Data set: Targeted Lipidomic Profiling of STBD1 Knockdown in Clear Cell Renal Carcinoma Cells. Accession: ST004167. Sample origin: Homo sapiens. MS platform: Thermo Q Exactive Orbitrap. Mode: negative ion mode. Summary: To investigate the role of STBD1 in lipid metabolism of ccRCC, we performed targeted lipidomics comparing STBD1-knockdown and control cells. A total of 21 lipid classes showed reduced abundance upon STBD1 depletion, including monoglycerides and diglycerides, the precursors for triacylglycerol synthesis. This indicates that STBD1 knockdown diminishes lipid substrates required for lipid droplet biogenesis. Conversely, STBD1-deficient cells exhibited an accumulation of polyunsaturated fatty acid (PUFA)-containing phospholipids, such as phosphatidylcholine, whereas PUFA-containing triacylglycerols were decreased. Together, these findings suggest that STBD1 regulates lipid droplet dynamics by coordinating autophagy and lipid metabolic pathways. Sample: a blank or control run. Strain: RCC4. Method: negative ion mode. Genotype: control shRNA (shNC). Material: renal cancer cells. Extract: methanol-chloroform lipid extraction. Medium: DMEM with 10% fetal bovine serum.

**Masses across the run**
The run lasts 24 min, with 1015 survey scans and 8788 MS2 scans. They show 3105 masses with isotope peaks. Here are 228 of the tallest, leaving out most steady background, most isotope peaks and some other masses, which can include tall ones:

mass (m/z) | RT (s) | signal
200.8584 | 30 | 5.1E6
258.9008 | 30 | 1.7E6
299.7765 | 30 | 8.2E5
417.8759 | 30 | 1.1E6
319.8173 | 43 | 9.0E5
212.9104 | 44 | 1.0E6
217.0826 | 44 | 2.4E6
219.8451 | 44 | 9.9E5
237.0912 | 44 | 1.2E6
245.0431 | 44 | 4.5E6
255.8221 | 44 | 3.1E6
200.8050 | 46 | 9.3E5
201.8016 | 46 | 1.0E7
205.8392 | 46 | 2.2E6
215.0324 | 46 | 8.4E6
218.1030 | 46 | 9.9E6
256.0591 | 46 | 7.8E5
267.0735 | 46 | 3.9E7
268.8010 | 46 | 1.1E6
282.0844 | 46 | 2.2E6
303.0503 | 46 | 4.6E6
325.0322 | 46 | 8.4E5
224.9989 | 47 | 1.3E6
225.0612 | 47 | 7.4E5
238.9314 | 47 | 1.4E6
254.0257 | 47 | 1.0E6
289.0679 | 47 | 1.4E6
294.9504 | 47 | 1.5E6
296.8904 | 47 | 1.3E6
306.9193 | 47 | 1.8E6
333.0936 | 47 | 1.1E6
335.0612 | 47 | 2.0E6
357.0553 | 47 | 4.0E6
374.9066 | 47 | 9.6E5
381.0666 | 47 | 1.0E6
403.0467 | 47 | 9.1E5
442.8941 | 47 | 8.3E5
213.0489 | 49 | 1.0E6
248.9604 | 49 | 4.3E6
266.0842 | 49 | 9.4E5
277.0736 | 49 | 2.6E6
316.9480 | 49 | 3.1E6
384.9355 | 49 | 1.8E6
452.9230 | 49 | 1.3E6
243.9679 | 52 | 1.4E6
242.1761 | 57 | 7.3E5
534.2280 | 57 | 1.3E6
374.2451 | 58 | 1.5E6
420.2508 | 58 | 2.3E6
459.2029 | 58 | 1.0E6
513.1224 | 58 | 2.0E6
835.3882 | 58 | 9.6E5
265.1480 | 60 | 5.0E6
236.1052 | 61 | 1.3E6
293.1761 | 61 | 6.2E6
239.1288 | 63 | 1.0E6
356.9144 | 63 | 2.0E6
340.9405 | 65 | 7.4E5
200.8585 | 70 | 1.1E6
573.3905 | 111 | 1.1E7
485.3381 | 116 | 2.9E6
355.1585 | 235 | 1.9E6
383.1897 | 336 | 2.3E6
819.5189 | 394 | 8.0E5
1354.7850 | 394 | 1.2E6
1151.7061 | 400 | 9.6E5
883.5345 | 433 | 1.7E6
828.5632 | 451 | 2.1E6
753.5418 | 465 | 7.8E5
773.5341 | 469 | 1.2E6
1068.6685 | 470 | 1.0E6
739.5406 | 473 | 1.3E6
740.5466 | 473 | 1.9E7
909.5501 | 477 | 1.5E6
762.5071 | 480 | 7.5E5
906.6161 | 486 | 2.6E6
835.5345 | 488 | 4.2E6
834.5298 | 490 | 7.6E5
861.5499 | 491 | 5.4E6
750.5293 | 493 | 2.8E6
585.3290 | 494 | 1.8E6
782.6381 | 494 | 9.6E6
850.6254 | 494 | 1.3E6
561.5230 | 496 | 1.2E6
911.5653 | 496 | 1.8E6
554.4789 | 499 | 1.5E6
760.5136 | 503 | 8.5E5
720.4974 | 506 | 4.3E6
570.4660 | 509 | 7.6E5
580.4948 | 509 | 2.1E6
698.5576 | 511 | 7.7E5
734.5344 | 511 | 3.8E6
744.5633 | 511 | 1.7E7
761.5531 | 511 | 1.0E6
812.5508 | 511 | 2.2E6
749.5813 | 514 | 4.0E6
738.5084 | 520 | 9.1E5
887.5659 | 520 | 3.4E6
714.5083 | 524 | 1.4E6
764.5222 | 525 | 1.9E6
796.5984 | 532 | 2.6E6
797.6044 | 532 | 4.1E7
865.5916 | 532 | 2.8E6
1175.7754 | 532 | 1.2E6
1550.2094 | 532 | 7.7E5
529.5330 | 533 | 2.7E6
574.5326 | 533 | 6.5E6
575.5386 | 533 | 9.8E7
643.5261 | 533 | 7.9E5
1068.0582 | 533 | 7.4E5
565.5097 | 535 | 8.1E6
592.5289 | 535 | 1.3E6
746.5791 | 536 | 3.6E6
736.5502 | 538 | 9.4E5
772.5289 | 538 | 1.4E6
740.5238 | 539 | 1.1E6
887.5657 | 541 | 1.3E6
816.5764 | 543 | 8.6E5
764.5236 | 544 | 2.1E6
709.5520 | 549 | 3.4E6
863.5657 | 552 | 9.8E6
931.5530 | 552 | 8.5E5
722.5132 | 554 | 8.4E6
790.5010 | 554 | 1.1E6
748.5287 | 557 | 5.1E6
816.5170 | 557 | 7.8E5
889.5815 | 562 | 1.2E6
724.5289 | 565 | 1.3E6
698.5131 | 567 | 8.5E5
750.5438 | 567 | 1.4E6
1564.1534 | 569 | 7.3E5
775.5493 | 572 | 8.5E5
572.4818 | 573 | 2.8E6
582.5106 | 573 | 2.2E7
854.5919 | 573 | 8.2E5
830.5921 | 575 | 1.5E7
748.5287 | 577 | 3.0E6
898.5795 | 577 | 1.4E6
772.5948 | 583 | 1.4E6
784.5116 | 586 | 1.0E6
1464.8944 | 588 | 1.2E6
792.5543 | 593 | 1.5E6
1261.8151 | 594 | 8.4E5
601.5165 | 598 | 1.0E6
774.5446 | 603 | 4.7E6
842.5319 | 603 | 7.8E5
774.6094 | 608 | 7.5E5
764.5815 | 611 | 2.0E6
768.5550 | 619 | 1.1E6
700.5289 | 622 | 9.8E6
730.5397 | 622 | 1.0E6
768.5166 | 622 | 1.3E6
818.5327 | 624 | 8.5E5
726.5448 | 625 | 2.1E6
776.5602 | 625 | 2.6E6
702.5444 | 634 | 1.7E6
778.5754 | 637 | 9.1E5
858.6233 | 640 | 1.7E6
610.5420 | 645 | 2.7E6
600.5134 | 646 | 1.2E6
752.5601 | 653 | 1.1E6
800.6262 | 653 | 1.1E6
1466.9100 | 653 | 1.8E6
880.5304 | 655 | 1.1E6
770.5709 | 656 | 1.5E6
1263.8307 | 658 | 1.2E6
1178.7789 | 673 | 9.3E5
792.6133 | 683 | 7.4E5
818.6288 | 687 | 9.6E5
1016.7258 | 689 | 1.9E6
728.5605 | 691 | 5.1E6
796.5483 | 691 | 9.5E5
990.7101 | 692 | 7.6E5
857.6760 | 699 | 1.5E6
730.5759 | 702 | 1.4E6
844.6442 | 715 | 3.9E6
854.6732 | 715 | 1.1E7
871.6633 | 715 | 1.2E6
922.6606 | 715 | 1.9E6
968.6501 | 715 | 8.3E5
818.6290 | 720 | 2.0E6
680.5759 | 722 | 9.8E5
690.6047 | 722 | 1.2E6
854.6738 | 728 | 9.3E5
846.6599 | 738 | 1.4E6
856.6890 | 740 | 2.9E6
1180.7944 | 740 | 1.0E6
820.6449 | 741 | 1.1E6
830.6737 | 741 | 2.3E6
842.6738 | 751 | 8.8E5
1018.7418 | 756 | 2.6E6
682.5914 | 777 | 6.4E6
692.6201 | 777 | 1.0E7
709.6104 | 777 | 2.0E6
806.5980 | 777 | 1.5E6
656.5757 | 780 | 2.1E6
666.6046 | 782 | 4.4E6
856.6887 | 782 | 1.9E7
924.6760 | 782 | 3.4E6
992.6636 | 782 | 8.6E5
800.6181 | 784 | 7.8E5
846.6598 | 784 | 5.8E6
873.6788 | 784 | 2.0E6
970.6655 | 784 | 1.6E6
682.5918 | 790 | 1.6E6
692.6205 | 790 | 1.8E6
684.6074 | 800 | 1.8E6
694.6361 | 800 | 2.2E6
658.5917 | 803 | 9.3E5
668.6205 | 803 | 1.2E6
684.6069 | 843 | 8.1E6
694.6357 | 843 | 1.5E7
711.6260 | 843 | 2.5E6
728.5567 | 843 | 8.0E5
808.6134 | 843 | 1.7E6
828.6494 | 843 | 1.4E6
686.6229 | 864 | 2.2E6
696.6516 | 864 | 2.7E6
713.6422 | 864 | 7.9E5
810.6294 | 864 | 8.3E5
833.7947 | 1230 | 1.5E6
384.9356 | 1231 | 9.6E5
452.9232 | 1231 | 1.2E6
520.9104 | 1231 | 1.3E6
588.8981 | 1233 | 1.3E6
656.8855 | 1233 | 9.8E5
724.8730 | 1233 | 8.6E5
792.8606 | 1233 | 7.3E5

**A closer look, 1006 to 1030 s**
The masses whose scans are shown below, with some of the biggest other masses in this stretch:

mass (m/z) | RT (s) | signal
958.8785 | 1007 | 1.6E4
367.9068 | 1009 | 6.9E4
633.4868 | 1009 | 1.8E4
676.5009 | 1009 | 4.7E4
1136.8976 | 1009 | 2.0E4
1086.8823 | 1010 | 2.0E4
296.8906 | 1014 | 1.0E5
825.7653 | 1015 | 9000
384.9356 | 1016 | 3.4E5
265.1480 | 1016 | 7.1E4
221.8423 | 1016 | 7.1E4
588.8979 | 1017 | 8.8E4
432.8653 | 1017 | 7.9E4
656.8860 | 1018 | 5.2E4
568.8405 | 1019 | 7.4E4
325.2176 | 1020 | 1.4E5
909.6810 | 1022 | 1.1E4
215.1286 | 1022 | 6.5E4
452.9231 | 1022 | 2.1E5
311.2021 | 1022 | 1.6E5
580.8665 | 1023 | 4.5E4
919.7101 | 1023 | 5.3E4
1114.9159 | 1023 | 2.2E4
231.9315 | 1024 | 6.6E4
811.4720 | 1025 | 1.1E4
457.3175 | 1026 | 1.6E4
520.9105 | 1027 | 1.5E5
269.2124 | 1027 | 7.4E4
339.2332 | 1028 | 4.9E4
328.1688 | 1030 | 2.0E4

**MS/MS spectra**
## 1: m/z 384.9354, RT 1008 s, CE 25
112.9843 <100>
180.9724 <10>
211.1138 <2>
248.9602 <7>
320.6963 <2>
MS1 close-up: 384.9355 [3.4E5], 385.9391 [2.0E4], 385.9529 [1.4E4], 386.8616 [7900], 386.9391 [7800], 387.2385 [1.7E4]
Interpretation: Likely salt cluster ion: C6O6F9Na2-. Confidence 0.96.

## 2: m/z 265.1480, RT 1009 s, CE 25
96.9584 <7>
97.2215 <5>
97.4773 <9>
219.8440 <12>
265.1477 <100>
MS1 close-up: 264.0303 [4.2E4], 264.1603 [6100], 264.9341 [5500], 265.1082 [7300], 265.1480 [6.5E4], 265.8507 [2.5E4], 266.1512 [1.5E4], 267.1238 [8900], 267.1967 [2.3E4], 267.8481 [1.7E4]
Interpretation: Likely inorganic or metal-containing ion. A better scan would help confirm this. Confidence 0.78.

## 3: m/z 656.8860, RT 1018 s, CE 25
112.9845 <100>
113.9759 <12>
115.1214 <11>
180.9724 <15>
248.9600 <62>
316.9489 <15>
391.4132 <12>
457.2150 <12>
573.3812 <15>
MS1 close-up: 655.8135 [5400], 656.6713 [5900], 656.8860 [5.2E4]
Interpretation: Likely inorganic or metal-containing ion. Confidence 0.80.

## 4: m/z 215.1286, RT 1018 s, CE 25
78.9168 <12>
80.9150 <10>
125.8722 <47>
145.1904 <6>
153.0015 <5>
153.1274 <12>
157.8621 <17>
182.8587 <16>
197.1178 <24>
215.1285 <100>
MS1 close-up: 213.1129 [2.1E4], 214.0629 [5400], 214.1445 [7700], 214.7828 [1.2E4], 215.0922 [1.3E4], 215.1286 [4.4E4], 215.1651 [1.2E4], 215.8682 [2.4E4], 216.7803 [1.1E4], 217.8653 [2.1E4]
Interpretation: Tentative composition C11H19O4-. A better scan would help confirm this.

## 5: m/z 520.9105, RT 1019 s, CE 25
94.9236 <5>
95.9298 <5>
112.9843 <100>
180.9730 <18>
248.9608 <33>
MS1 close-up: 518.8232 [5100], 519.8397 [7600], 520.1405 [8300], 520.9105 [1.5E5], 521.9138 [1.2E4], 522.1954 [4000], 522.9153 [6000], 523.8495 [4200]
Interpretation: Likely inorganic or metal-containing ion. Confidence 0.80.

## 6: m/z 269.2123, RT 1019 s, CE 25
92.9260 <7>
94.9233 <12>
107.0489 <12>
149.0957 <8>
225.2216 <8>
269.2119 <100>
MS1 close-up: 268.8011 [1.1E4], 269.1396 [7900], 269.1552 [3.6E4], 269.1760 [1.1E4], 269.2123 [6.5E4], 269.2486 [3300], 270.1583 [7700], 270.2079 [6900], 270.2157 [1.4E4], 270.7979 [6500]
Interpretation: Tentative composition C16H29O3-. A better scan would help confirm this. The spectrum may be mixed.

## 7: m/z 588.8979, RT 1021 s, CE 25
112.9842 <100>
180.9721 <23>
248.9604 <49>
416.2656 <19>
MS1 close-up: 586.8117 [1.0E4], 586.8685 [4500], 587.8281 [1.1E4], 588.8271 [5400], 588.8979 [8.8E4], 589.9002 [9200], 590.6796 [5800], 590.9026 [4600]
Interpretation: Likely inorganic or metal-containing ion. Confidence 0.80.

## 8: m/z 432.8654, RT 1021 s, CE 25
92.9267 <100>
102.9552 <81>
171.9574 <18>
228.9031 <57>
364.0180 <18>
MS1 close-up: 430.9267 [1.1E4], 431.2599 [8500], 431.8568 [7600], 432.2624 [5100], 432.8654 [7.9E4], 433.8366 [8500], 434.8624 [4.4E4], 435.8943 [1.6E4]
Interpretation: Likely inorganic or metal-containing ion. Confidence 0.65.

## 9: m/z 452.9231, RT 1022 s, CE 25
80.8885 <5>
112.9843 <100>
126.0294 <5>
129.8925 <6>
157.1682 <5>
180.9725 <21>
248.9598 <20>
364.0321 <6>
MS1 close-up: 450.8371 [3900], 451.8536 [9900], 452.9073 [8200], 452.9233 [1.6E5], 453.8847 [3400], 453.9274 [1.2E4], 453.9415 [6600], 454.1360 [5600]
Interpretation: Likely inorganic or metal-containing ion. Confidence 0.80.

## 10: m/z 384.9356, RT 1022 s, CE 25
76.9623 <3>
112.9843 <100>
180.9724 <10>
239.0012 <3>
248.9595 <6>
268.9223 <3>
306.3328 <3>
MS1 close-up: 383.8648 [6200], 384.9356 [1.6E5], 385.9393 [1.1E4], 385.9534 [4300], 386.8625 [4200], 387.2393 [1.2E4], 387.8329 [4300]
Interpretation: Likely salt cluster ion: C6O6F9Na2-. Confidence 0.96.

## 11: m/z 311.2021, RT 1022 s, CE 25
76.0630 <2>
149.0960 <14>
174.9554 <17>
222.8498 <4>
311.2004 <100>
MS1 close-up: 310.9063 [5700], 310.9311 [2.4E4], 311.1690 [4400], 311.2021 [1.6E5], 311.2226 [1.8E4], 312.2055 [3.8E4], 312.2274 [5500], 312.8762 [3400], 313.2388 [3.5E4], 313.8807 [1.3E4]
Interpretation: Likely formula C21H28O2 ([M-H]-, ion C21H27O2-).

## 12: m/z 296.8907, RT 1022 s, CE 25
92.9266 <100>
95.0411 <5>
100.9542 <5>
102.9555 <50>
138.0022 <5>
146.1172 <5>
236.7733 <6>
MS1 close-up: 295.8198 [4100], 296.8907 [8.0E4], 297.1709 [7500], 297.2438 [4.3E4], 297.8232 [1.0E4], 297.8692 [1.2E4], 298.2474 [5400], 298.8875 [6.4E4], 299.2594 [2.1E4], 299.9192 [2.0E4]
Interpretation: Likely salt cluster ion: C3H3O6Cl2Na4-. A better scan would help confirm this. Confidence 0.93.

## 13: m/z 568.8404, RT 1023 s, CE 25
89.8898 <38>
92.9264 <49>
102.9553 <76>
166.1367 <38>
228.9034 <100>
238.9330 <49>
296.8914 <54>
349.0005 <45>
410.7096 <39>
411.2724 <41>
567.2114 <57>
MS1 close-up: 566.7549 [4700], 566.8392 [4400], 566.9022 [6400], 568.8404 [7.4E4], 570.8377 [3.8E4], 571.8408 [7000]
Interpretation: Likely inorganic or metal-containing ion. Confidence 0.65.

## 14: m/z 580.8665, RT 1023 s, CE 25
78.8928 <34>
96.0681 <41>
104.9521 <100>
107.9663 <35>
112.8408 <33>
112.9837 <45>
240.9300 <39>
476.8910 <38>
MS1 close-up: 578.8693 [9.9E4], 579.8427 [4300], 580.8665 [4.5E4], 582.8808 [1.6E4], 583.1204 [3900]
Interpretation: Likely inorganic or metal-containing ion. Confidence 0.65.

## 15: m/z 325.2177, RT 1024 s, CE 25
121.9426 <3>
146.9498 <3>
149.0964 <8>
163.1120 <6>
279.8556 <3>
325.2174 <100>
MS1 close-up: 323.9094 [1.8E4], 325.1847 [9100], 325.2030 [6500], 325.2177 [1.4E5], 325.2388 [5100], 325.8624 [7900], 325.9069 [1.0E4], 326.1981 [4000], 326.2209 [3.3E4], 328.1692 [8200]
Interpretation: Likely formula C22H30O2 ([M-H]-, ion C22H29O2-). Confidence 0.87.
Chance of each structure for C22H30O2 [M-H]-: CC(C)(C)c1ccc(O)c(CCc2cc(C(C)(C)C)ccc2O)c1 (0.07); CC(C)(C)c1cccc(CCc2cccc(C(C)(C)C)c2O)c1O (0.06); Cc1cc(Cc2cc(C)cc(C(C)(C)C)c2O)c(O)c(C(C)C)c1 (0.04); none of these (0.83)
Peak assignments: 149.0964 C10H13O- loss of C12H16O; 163.1120 C11H15O- loss of C11H14O; 325.2174 precursor

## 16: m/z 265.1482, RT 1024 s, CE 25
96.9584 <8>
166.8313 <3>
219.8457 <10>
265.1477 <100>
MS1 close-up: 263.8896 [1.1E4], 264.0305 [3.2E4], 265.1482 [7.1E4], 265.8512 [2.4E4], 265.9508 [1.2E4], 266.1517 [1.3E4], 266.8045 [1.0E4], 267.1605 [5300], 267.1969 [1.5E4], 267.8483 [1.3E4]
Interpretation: Likely inorganic or metal-containing ion. A better scan would help confirm this. Confidence 0.78.

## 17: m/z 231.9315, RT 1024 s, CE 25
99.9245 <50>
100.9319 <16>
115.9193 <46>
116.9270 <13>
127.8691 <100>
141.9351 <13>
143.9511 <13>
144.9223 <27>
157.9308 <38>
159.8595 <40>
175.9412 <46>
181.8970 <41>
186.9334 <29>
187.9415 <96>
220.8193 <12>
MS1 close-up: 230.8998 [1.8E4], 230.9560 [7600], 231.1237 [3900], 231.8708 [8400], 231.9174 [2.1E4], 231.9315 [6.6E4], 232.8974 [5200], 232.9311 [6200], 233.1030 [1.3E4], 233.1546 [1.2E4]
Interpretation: Likely inorganic or metal-containing ion. Confidence 0.80.

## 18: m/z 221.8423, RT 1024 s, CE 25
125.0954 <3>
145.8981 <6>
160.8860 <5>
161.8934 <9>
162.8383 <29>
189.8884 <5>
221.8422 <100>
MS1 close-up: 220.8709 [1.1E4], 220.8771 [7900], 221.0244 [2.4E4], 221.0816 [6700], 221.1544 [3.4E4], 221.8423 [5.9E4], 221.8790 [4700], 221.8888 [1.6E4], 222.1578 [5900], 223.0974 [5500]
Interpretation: Likely inorganic or metal-containing ion. Confidence 0.80.

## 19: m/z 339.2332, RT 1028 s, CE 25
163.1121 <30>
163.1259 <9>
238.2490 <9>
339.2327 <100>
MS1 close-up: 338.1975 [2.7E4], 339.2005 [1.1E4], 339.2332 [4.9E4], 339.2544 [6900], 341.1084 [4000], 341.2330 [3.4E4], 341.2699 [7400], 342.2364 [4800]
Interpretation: Likely formula C23H32O2 ([M-H]-, ion C23H31O2-). Confidence 0.92.
Chance of each structure for C23H32O2 [M-H]-: 2,2`-Methylenebis(6-tert-butyl-p-cresol), Cc1cc(Cc2cc(C)cc(C(C)(C)C)c2O)c(O)c(C(C)(C)C)c1 (0.44); Cc1ccc(Cc2ccc(C)c(C(C)(C)C)c2O)c(O)c1C(C)(C)C (0.07); Cc1cc(O)c(C(C)(C)C)cc1Cc1cc(C(C)(C)C)c(O)cc1C (0.04); none of these (0.45)
Peak assignments: 163.1121 C11H15O- loss of C12H16O; 339.2327 precursor

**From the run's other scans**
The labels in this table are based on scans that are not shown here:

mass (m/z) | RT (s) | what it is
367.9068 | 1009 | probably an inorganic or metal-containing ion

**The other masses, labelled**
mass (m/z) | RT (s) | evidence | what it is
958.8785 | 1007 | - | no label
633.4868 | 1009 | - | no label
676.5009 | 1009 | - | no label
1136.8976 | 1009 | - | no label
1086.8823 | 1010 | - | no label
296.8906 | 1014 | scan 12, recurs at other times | probably a salt cluster ion (perhaps background, or a peak's tail)
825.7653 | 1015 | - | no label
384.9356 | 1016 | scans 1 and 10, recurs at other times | probably a salt cluster ion (perhaps background, or a peak's tail)
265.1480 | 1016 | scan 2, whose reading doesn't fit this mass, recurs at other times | no label (perhaps background, or a peak's tail)
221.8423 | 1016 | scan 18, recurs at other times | probably an inorganic or metal-containing ion (perhaps background, or a peak's tail)
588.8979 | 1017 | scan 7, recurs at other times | probably an inorganic or metal-containing ion (perhaps background, or a peak's tail)
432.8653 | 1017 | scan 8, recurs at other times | probably an inorganic or metal-containing ion (perhaps background, or a peak's tail)
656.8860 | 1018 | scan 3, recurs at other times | probably an inorganic or metal-containing ion (perhaps background, or a peak's tail)
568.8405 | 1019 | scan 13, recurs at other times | probably an inorganic or metal-containing ion (perhaps background, or a peak's tail)
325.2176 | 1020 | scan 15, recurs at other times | probably C22H30O2 [M-H]- (perhaps background, or a peak's tail)
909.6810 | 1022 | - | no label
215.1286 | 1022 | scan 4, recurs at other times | tentatively C11H19O4- (perhaps background, or a peak's tail)
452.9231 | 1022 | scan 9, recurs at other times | probably an inorganic or metal-containing ion (perhaps background, or a peak's tail)
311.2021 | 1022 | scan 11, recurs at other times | probably C21H28O2 [M-H]- (perhaps background, or a peak's tail)
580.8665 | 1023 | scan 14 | probably an inorganic or metal-containing ion
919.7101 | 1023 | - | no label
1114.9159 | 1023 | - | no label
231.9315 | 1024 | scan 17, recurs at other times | probably an inorganic or metal-containing ion (perhaps background, or a peak's tail)
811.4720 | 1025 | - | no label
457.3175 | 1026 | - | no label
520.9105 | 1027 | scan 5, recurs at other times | probably an inorganic or metal-containing ion (perhaps background, or a peak's tail)
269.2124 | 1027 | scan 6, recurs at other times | tentatively C16H29O3- (the spectrum may be mixed) (perhaps background, or a peak's tail)
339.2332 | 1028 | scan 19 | probably C23H32O2 [M-H]-
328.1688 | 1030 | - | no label